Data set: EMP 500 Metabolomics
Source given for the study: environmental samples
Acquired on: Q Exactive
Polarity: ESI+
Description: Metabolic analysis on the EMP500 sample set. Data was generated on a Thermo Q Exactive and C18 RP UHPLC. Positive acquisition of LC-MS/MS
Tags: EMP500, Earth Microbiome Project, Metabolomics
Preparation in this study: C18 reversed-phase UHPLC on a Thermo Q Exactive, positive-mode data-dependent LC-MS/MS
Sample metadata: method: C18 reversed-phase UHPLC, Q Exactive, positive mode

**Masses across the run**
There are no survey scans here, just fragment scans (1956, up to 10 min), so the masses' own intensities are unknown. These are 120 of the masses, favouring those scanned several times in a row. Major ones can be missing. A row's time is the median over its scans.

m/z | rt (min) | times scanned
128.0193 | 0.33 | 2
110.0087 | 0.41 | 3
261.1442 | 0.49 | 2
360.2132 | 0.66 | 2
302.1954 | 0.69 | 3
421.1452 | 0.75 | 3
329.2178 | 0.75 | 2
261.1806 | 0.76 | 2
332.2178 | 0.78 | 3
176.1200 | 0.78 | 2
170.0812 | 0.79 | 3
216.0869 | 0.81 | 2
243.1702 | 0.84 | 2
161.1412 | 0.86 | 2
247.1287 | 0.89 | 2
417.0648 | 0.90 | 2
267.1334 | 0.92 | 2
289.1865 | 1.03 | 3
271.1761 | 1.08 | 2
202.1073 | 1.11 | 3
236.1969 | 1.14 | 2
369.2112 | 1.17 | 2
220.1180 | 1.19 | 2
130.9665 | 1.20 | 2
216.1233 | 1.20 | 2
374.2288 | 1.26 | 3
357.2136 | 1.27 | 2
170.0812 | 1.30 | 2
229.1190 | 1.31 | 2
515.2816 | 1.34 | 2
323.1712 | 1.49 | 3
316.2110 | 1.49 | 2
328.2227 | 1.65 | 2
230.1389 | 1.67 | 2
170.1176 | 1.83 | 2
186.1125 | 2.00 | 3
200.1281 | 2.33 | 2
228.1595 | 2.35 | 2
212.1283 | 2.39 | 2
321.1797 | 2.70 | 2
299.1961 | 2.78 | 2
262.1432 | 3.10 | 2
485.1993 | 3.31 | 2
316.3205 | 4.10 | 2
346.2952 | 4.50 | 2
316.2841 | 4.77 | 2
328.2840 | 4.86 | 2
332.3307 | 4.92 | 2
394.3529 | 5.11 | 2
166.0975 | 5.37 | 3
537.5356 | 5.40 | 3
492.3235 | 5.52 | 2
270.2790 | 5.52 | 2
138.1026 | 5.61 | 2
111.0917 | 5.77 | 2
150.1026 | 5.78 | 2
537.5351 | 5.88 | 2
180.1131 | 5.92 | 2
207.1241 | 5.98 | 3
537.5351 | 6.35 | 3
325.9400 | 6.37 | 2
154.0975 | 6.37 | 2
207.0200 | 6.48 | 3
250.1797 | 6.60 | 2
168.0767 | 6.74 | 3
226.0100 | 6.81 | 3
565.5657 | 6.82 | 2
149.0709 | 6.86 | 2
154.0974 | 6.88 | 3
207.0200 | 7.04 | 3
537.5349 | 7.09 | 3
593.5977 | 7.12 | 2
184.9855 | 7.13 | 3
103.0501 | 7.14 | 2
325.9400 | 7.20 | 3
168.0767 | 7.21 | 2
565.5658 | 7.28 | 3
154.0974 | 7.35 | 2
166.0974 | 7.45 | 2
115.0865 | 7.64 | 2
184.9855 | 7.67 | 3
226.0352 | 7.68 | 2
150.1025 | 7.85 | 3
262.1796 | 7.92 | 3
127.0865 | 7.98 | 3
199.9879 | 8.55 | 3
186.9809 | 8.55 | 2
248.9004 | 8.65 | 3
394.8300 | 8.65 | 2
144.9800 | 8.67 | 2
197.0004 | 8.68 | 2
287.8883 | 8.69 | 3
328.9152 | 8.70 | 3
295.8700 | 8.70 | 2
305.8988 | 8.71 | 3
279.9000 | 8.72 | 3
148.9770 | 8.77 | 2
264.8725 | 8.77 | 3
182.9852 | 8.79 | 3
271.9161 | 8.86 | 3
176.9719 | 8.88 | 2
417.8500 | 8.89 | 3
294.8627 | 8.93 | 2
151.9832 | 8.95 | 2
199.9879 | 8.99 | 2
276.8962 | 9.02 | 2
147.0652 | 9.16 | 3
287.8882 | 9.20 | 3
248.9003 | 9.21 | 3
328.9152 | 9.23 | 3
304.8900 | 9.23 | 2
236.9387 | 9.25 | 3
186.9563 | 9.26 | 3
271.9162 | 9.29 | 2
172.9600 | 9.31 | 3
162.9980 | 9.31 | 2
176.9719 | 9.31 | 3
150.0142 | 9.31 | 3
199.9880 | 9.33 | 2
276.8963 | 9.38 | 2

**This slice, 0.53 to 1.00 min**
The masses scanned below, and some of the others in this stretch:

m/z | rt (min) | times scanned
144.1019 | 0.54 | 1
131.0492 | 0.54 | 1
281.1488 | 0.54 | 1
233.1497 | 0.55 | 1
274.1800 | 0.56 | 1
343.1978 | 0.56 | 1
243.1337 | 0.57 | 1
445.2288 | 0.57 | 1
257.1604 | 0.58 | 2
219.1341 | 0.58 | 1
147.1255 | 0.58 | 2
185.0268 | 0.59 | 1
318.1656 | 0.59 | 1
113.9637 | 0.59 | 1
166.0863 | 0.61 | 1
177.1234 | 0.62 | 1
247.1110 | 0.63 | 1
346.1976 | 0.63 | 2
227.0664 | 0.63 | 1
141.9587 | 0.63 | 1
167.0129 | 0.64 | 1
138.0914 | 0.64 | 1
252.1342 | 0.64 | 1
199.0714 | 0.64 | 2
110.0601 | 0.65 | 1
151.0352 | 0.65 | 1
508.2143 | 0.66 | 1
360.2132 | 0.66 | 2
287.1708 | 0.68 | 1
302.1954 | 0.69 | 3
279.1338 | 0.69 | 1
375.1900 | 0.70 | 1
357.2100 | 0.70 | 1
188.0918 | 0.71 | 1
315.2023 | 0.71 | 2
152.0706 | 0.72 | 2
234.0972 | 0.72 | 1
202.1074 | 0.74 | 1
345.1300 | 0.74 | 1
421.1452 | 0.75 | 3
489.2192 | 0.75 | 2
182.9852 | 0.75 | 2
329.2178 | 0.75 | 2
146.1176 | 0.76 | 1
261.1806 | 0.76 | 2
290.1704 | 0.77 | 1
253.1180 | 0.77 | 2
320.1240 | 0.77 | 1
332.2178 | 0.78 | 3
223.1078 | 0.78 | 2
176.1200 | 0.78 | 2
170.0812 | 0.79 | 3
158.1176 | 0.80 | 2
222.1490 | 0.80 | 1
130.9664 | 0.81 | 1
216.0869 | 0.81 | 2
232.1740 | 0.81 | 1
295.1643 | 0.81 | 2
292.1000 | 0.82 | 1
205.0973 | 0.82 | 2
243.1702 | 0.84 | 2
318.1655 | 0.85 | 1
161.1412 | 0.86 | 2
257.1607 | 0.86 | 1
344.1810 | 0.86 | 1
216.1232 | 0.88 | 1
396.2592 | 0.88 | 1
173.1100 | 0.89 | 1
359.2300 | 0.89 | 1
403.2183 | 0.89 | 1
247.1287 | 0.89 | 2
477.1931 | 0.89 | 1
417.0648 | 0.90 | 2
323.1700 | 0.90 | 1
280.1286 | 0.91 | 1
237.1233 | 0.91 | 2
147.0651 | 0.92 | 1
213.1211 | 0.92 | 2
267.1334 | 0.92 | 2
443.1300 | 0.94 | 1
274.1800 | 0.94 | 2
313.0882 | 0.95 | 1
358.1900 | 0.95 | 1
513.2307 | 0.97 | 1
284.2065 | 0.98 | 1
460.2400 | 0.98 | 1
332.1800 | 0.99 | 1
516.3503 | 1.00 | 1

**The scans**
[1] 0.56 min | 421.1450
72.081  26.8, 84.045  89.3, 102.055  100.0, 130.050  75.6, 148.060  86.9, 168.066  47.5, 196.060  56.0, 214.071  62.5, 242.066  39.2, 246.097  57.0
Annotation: Fragment formulas: 102.055 C4H8NO2+, 84.045 C4H6NO+. Likely formula C16H24N2O11 ([M+H]+, ion C16H25N2O11+).

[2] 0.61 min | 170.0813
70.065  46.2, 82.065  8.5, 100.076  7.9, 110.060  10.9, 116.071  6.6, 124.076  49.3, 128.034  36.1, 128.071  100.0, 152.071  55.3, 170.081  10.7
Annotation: Likely formula C8H11NO3 ([M+H]+, ion C8H12NO3+).

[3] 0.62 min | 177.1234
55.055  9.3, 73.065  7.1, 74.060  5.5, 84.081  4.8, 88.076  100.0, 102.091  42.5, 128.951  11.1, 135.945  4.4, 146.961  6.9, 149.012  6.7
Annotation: Fragments: 102.091 C5H12NO+, 88.076 C4H10NO+. Likely formula C7H16N2O3 ([M+H]+, ion C7H17N2O3+). Likely class: Carboxylic acids and derivatives.

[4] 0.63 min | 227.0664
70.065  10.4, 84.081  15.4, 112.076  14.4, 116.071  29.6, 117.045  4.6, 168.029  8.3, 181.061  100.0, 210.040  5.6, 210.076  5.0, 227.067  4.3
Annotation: The precursor loses H3N (ammonia) to 210.040, CH2O2 (formic acid (or H2O + CO)) to 181.061. C9H10N2O5, [M+H]+: 3-nitro-l-tyrosine or an isomer (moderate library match). NC(Cc1ccc(O)c([N+](=O)[O-])c1)C(=O)O. Compound class: Organic acids and derivatives / Carboxylic acids and derivatives.

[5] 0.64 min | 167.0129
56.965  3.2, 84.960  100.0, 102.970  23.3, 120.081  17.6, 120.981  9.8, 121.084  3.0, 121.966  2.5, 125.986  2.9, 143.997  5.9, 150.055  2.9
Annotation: Probably not a sample metabolite as such: calcium adduct ion, CaC5H7N2O2+.

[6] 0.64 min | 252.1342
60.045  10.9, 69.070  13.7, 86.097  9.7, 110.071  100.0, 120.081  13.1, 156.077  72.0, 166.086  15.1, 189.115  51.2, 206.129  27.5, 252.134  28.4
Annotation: Assigned product ions: 206.129 C11H16N3O+, 166.086 C9H12NO2+, 156.077 C6H10N3O2+, 120.081 C8H10N+, 110.071 C5H8N3+, 69.070 C5H9+. Likely formula C12H17N3O3 ([M+H]+, ion C12H18N3O3+). Likely class: Carboxylic acids and derivatives.
Candidates for C12H17N3O3 [M+H]+, with the chance of each:
- CCCC=CC(=O)NC(Cc1cnc[nH]1)C(=O)O (in silico) 17%
- none of these 83%

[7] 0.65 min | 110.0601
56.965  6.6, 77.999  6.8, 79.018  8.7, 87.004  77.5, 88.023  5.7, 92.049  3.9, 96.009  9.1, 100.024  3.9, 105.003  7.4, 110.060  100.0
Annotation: The ion is C6H8NO+. A better scan would help confirm this.

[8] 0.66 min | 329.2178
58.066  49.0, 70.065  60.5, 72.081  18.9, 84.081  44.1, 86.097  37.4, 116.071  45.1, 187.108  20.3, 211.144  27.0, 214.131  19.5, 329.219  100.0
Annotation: Candidate ion formulas, none certain: C15H29N4O4+ 0.31. Low-mass fragments fit 116.071 C5H10NO2+, 86.097 C5H12N+, 84.081 C5H10N+, 70.065 C4H8N+, 58.066 C3H8N+.

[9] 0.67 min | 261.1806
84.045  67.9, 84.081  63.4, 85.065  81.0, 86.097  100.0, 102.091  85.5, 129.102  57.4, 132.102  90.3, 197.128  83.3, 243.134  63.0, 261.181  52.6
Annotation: Fragment formulas: 197.128 C10H17N2O2+, 132.102 C6H14NO2+, 102.091 C5H12NO+, 86.097 C5H12N+. Likely formula C12H24N2O4 ([M+H]+, ion C12H25N2O4+). Likely class: Carboxylic acids and derivatives.

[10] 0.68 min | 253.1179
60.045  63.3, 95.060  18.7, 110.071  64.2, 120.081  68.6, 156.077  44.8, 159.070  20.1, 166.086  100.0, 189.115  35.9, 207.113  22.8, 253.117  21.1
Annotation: Fragments: 166.086 C9H12NO2+, 120.081 C8H10N+. [M+H]+ of C12H16N2O4; probably Ser-phe, NC(CO)C(=O)NC(Cc1ccccc1)C(=O)O or a near isomer. Likely class: Carboxylic acids and derivatives.

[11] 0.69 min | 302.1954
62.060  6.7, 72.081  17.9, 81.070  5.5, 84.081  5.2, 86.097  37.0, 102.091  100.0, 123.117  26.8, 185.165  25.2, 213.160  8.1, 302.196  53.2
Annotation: Fragment formulas: 102.091 C5H12NO+, 86.097 C5H12N+. Likely formula C15H27NO5 ([M+H]+, ion C15H28NO5+).
Candidates for C15H27NO5 [M+H]+, with the chance of each:
- CC1(C)CC(OC(=O)CCC(=O)O)CC(C)(C)N1CCO 18%
- CCON1C(C)(C)CC(OC(=O)CCC(=O)O)CC1(C)C 5%
- none of these 77%

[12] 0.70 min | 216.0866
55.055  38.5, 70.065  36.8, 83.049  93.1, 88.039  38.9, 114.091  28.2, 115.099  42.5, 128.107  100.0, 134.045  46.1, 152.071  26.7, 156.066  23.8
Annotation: Likely formula C9H13NO5 ([M+H]+, ion C9H14NO5+). Likely class: Carboxylic acids and derivatives.

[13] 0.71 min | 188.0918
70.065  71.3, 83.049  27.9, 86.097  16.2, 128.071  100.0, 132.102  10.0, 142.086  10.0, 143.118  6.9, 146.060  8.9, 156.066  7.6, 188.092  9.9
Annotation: Assigned ions: 128.071 C6H10NO2+, 70.065 C4H8N+. Likely formula C8H13NO4 ([M+H]+, ion C8H14NO4+). Likely class: Carboxylic acids and derivatives.
Candidates for C8H13NO4 [M+H]+, with the chance of each:
- methyl 1-(2-hydroxyacetyl)pyrrolidine-2-carboxylate, COC(=O)C1CCCN1C(=O)CO 14%
- none of these 86%

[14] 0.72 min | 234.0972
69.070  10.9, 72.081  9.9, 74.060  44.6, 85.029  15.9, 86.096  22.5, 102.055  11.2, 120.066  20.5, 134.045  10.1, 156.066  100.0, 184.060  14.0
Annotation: Assigned ions: 184.060 C8H10NO4+, 156.066 C7H10NO3+, 120.066 C4H10NO3+, 86.096 C5H12N+, 85.029 C4H5O2+, 74.060 C3H8NO+. Likely formula C9H15NO6 ([M+H]+, ion C9H16NO6+). Likely class: Carboxylic acids and derivatives.

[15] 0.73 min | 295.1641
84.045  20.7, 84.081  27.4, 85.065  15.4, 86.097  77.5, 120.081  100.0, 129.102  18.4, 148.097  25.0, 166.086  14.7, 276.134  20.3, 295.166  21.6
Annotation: Fragments: 120.081 C8H10N+, 86.097 C5H12N+. Likely formula C15H22N2O4 ([M+H]+, ion C15H23N2O4+). Likely class: Carboxylic acids and derivatives.

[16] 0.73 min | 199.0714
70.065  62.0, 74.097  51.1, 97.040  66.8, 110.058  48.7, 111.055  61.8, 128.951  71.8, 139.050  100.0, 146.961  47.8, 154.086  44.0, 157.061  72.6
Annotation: Assigned ions: 157.061 C6H9N2O3+, 139.050 C6H7N2O2+, 97.040 C4H5N2O+, 70.065 C4H8N+. The ion is C8H11N2O4+.

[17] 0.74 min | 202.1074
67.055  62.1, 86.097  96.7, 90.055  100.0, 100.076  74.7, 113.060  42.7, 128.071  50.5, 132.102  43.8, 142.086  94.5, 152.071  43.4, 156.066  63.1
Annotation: Peaks explained: 156.066 C7H10NO3+, 142.086 C7H12NO2+, 100.076 C5H10NO+, 90.055 C3H8NO2+, 86.097 C5H12N+, 67.055 C5H7+. The ion is C9H16NO4+. Likely class: Carboxylic acids and derivatives.

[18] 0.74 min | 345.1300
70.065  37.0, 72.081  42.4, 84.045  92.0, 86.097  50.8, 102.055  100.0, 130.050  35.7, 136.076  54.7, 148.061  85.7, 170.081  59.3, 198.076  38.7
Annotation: Fragment formulas: 170.081 C8H12NO3+, 148.061 C5H10NO4+, 136.076 C8H10NO+, 102.055 C4H8NO2+, 86.097 C5H12N+, 84.045 C4H6NO+. Likely formula C14H20N2O8 ([M+H]+, ion C14H21N2O8+). Likely class: Carboxylic acids and derivatives.

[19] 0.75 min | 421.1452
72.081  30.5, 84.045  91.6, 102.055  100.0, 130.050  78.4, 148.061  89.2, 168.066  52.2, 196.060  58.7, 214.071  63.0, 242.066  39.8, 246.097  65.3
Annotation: Fragments: 148.061 C5H10NO4+, 130.050 C5H8NO3+, 102.055 C4H8NO2+, 84.045 C4H6NO+. Likely formula C16H24N2O11 ([M+H]+, ion C16H25N2O11+).

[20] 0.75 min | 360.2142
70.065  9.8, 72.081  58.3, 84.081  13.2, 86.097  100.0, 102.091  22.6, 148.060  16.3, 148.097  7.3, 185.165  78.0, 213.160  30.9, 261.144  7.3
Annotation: Peaks explained: 185.165 C10H21N2O+, 86.097 C5H12N+. [M+H]+ of C16H29N3O6; a weak lead is Leu-Val-Glu, CC(C)CC(N)C(=O)NC(C(=O)NC(CCC(=O)O)C(=O)O)C(C)C or something close to it. Likely class: Polypeptides.
Candidates for C16H29N3O6 [M+H]+, with the chance of each:
- Leu-Val-Glu, CC(C)CC(N)C(=O)NC(C(=O)NC(CCC(=O)O)C(=O)O)C(C)C 8%
- Val-Leu-Glu, CC(C)CC(NC(=O)C(N)C(C)C)C(=O)NC(CCC(=O)O)C(=O)O 6%
- none of these 86%

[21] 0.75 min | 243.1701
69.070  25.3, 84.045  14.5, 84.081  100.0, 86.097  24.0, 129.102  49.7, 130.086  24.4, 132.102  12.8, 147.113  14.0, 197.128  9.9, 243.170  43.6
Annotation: Elutes with scan 9, and together they fit one molecule, C12H24N2O4, as [M+H]+ there and [M+H-H2O]+ here. So this ion is probably C12H23N2O3+.

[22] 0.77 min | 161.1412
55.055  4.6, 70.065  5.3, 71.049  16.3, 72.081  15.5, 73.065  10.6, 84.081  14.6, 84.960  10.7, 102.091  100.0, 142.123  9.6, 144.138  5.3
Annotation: Low-mass fragments fit 144.138 C8H18NO+, 102.091 C5H12NO+, 84.081 C5H10N+, 72.081 C4H10N+, 70.065 C4H8N+.

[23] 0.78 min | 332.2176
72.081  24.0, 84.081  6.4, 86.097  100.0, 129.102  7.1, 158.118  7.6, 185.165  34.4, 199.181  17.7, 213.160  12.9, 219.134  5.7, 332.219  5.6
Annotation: Assigned ions: 213.160 C11H21N2O2+, 199.181 C11H23N2O+, 185.165 C10H21N2O+, 158.118 C8H16NO2+, 86.097 C5H12N+, 72.081 C4H10N+. Likely formula C15H29N3O5 ([M+H]+, ion C15H30N3O5+). Likely class: Polypeptides.
Candidates for C15H29N3O5 [M+H]+, with the chance of each:
- Ile-Ile-Ser, CCC(C)C(N)C(=O)NC(C(=O)NC(CO)C(=O)O)C(C)CC 9%
- Ile-Leu-Ser, CCC(C)C(N)C(=O)NC(CC(C)C)C(=O)NC(CO)C(=O)O 8%
- Leu-Ile-Ser, CCC(C)C(NC(=O)C(N)CC(C)C)C(=O)NC(CO)C(=O)O 7%
- Leu-Leu-Ser, CC(C)CC(N)C(=O)NC(CC(C)C)C(=O)NC(CO)C(=O)O 5%
- none of these 71%

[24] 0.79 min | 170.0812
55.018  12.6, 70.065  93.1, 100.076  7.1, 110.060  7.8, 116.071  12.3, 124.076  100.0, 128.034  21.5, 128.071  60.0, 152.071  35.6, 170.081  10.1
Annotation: Fragments: 128.071 C6H10NO2+, 124.076 C7H10NO+, 70.065 C4H8N+. The ion is C8H12NO3+.

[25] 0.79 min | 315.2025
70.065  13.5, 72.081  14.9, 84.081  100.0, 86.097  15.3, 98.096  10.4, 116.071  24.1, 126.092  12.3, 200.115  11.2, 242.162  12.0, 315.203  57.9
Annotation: Candidate ion formulas, none certain: C14H27N4O4+ 0.34. Low-mass fragments fit 116.071 C5H10NO2+, 86.097 C5H12N+, 84.081 C5H10N+, 72.081 C4H10N+, 70.065 C4H8N+.

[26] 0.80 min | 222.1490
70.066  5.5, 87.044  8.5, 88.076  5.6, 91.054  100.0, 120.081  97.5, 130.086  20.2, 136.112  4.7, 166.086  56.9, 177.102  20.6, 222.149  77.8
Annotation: Assigned ions: 166.086 C9H12NO2+, 130.086 C6H12NO2+, 120.081 C8H10N+, 91.054 C7H7+, 88.076 C4H10NO+, 87.044 C4H7O2+. The ion is C13H20NO2+.

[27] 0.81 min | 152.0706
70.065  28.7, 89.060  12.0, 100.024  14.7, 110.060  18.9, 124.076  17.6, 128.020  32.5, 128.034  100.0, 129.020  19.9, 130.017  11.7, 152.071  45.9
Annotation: Peaks explained: 124.076 C7H10NO+, 110.060 C6H8NO+, 70.065 C4H8N+. The ion is C8H10NO2+. Some main peaks are unassigned, so the spectrum may be mixed.

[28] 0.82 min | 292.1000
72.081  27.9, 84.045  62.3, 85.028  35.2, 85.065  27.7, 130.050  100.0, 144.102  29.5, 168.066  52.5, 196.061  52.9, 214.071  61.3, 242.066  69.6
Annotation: Low-mass fragments fit 130.050 C5H8NO3+, 85.028 C4H5O2+, 84.045 C4H6NO+, 72.081 C4H10N+.

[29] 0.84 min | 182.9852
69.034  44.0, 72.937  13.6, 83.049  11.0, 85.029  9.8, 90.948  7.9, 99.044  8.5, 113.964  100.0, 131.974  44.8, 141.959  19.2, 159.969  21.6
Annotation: Likely inorganic or metal-containing ion.

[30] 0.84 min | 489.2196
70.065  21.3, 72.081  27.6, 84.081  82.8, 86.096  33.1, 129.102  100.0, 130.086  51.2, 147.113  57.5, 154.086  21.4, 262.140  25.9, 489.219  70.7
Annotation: Candidate ion formulas, none certain: C20H33N4O10+ 0.33. Low-mass fragments fit 154.086 C8H12NO2+, 147.113 C6H15N2O2+, 86.096 C5H12N+, 84.081 C5H10N+, 72.081 C4H10N+.

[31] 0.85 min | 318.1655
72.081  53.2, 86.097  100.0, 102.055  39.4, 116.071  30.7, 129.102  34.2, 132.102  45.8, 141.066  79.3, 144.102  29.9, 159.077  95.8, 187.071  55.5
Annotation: Peaks explained: 159.077 C6H11N2O3+, 141.066 C6H9N2O2+, 86.097 C5H12N+. Likely formula C13H23N3O6 ([M+H]+, ion C13H24N3O6+).

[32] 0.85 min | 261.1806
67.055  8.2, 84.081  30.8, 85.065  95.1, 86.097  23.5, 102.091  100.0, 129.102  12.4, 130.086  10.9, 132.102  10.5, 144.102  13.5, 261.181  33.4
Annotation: Fragments: 102.091 C5H12NO+, 85.065 C5H9O+. Likely formula C12H24N2O4 ([M+H]+, ion C12H25N2O4+). Likely class: Carboxylic acids and derivatives.

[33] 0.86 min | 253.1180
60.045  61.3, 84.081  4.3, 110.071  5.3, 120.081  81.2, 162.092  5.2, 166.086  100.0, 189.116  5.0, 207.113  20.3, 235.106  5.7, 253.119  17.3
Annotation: Assigned ions: 207.113 C11H15N2O2+, 166.086 C9H12NO2+, 162.092 C10H12NO+, 120.081 C8H10N+, 84.081 C5H10N+, 60.045 C2H6NO+. Neutral formula C12H16N2O4 ([M+H]+); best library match Ser-phe, SMILES NC(CO)C(=O)NC(Cc1ccccc1)C(=O)O. Compound class: Organic acids and derivatives / Carboxylic acids and derivatives.

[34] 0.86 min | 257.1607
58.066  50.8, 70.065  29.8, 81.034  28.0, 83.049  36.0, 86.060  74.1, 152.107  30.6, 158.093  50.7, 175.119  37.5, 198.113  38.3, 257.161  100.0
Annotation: Peaks explained: 86.060 C4H8NO+, 58.066 C3H8N+. Likely formula C11H20N4O3 ([M+H]+, ion C11H21N4O3+). Likely class: Carboxylic acids and derivatives.

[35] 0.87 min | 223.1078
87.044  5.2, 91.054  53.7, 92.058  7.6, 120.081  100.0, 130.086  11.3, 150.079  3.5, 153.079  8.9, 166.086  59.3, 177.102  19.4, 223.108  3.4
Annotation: Formula C11H14N2O3, ion [M+H]+. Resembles Glycyl-L-phenylalanine (NCC(=O)NC(Cc1ccccc1)C(=O)O) but not peak for peak; possibly an isomer. (Organic acids and derivatives > Carboxylic acids and derivatives)

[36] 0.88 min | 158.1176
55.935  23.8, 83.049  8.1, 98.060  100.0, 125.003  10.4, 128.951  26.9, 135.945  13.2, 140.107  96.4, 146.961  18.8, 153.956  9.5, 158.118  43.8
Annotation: Assigned ions: 140.107 C8H14NO+, 98.060 C5H8NO+. Likely formula C8H15NO2 ([M+H]+, ion C8H16NO2+). Likely class: Pyrrolidines.

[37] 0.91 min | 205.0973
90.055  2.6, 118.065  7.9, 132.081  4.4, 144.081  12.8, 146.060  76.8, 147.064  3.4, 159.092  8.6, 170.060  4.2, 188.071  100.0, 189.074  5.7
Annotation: Losses: H3N (ammonia) to 188.071, CH2O2 (formic acid (or H2O + CO)) to 159.092. Marker ions: 159.092 tryptophan immonium. Tryptophan, C11H12N2O2, [M+H]+, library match (level 2). SMILES NC(Cc1c[nH]c2ccccc12)C(=O)O The isomer O=C(O)CNCc1c[nH]c2ccccc12 fits about as well. Belongs to Organoheterocyclic compounds / Indoles and derivatives.

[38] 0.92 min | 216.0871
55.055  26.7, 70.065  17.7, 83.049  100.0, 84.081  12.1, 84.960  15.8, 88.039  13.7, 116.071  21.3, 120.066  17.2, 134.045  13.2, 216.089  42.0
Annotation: Likely formula C9H13NO5 ([M+H]+, ion C9H14NO5+). Likely class: Carboxylic acids and derivatives.
Candidates for C9H13NO5 [M+H]+, with the chance of each:
- CCC=CC(=O)NC(CC(=O)O)C(=O)O (in silico) 9%
- CC=C(C)C(=O)NC(CC(=O)O)C(=O)O (in silico) 8%
- none of these 83%

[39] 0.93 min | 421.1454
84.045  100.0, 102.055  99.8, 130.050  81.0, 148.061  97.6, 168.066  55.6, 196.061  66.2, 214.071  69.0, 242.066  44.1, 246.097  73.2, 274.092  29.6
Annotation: Fragment formulas: 102.055 C4H8NO2+, 84.045 C4H6NO+. Likely formula C16H24N2O11 ([M+H]+, ion C16H25N2O11+).

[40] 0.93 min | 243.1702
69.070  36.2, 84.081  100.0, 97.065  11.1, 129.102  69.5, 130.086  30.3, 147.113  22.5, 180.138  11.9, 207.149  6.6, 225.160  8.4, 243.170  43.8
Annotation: This mass peaks at the same time as that of scan 9, and the two masses fit one molecule, C12H24N2O4, as [M+H]+ there and [M+H-H2O]+ here. The ion is then C12H23N2O3+.

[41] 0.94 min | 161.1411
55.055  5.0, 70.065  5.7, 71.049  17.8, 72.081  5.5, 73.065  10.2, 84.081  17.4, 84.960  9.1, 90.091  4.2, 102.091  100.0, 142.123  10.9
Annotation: Low-mass fragments fit 102.091 C5H12NO+, 84.081 C5H10N+, 72.081 C4H10N+, 70.065 C4H8N+.

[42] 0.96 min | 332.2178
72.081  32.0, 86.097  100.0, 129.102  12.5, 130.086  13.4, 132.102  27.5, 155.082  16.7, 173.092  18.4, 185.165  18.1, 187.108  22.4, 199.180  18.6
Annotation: Likely formula C15H29N3O5 ([M+H]+, ion C15H30N3O5+). A better scan would help confirm this.
Candidates for C15H29N3O5 [M+H]+, with the chance of each:
- Ile-Ile-Ser, CCC(C)C(N)C(=O)NC(C(=O)NC(CO)C(=O)O)C(C)CC 8%
- Ile-Leu-Ser, CCC(C)C(N)C(=O)NC(CC(C)C)C(=O)NC(CO)C(=O)O 6%
- Leu-Ile-Ser, CCC(C)C(NC(=O)C(N)CC(C)C)C(=O)NC(CO)C(=O)O 5%
- Leu-Leu-Ser, CC(C)CC(N)C(=O)NC(CC(C)C)C(=O)NC(CO)C(=O)O 4%
- none of these 77%

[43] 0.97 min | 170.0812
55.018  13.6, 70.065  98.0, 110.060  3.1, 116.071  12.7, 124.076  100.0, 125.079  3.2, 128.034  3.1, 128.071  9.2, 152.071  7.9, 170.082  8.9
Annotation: Peaks explained: 124.076 C7H10NO+, 116.071 C5H10NO2+, 70.065 C4H8N+, 55.018 C3H3O+. The ion is C8H12NO3+. Likely class: Carboxylic acids and derivatives.

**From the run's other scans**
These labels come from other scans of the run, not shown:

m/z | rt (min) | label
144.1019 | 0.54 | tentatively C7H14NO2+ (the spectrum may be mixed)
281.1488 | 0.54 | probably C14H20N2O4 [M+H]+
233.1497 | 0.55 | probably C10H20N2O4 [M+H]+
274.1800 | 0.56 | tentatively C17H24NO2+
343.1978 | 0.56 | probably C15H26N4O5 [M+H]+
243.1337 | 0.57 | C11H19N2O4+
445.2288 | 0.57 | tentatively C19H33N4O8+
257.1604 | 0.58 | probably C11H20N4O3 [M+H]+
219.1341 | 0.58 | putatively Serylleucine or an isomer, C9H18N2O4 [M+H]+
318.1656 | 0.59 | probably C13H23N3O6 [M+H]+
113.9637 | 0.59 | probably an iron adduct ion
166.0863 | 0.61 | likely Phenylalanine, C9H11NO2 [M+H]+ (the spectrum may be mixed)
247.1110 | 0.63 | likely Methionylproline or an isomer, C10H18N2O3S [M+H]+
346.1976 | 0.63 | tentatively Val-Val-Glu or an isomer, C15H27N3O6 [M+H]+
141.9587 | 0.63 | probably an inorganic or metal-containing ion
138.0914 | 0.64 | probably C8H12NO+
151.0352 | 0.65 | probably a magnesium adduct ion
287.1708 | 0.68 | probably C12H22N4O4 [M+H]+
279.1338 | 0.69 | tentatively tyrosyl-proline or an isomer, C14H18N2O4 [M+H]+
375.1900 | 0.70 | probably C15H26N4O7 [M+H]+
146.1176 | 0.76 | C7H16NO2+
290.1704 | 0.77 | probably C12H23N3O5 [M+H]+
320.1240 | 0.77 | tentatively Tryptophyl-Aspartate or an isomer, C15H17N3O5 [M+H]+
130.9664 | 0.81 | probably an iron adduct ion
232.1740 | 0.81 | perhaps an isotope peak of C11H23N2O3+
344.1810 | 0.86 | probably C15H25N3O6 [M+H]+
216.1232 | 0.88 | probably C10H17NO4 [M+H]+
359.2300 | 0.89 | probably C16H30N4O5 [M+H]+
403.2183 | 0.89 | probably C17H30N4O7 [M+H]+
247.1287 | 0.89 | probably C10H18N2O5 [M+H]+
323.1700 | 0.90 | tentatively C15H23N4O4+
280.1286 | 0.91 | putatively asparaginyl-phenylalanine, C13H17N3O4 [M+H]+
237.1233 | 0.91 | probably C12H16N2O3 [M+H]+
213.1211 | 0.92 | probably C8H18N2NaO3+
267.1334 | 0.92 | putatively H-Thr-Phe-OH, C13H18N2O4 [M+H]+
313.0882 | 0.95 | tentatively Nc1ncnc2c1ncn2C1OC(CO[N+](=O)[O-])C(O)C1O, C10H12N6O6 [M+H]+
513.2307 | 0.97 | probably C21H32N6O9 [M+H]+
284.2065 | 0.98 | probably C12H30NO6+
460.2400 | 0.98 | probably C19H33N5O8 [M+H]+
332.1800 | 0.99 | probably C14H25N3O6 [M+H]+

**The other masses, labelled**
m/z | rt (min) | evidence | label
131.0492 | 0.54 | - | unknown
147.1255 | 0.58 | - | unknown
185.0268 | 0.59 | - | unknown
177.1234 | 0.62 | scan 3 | probably C7H16N2O3 [M+H]+
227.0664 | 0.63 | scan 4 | tentatively 3-nitro-l-tyrosine or an isomer, C9H10N2O5 [M+H]+
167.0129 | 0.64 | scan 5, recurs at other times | probably a calcium adduct ion (perhaps background, or a peak's tail)
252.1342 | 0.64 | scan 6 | probably C12H17N3O3 [M+H]+
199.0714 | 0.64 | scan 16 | C8H11N2O4+
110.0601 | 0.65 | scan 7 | probably C6H8NO+
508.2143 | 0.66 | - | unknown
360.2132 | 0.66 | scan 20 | tentatively Leu-Val-Glu or an isomer, C16H29N3O6 [M+H]+
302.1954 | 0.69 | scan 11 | probably C15H27NO5 [M+H]+
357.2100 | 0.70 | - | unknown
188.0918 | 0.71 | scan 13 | probably C8H13NO4 [M+H]+
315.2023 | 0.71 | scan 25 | unknown
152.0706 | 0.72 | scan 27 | probably C8H10NO2+ (the spectrum may be mixed)
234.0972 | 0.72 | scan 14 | probably C9H15NO6 [M+H]+
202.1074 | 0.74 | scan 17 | C9H16NO4+
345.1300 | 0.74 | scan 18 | probably C14H20N2O8 [M+H]+
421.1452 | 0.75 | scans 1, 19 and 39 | probably C16H24N2O11 [M+H]+
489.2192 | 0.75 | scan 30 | unknown
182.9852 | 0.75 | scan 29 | probably an inorganic or metal-containing ion
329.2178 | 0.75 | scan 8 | unknown
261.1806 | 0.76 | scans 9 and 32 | probably C12H24N2O4 [M+H]+
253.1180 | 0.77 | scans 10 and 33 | likely Ser-phe or an isomer, C12H16N2O4 [M+H]+
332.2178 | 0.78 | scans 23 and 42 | probably C15H29N3O5 [M+H]+
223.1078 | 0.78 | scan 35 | tentatively Glycyl-L-phenylalanine or an isomer, C11H14N2O3 [M+H]+
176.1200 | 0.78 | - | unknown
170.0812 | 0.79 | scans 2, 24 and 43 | probably C8H11NO3 [M+H]+
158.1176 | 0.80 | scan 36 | probably C8H15NO2 [M+H]+
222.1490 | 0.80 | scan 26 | C13H20NO2+
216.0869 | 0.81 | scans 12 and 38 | probably C9H13NO5 [M+H]+
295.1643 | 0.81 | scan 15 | probably C15H22N2O4 [M+H]+
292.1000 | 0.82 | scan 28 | unknown
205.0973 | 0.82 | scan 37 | putatively Tryptophan or an isomer, C11H12N2O2 [M+H]+
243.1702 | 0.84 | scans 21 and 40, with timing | probably [M+H-H2O]+ of the molecule that gives 261.1806 (C12H24N2O4)
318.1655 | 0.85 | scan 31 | probably C13H23N3O6 [M+H]+
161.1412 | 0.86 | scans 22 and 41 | unknown
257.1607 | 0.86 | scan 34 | probably C11H20N4O3 [M+H]+
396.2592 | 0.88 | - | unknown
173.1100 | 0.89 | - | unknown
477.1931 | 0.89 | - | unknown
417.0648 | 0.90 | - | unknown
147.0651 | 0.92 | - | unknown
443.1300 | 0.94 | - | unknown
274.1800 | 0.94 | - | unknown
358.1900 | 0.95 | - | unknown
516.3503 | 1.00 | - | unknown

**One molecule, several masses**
- At 0.76 min, 2 masses probably come from one molecule, C12H24N2O4: 261.1806 [M+H]+ and 243.1702 [M+H-H2O]+.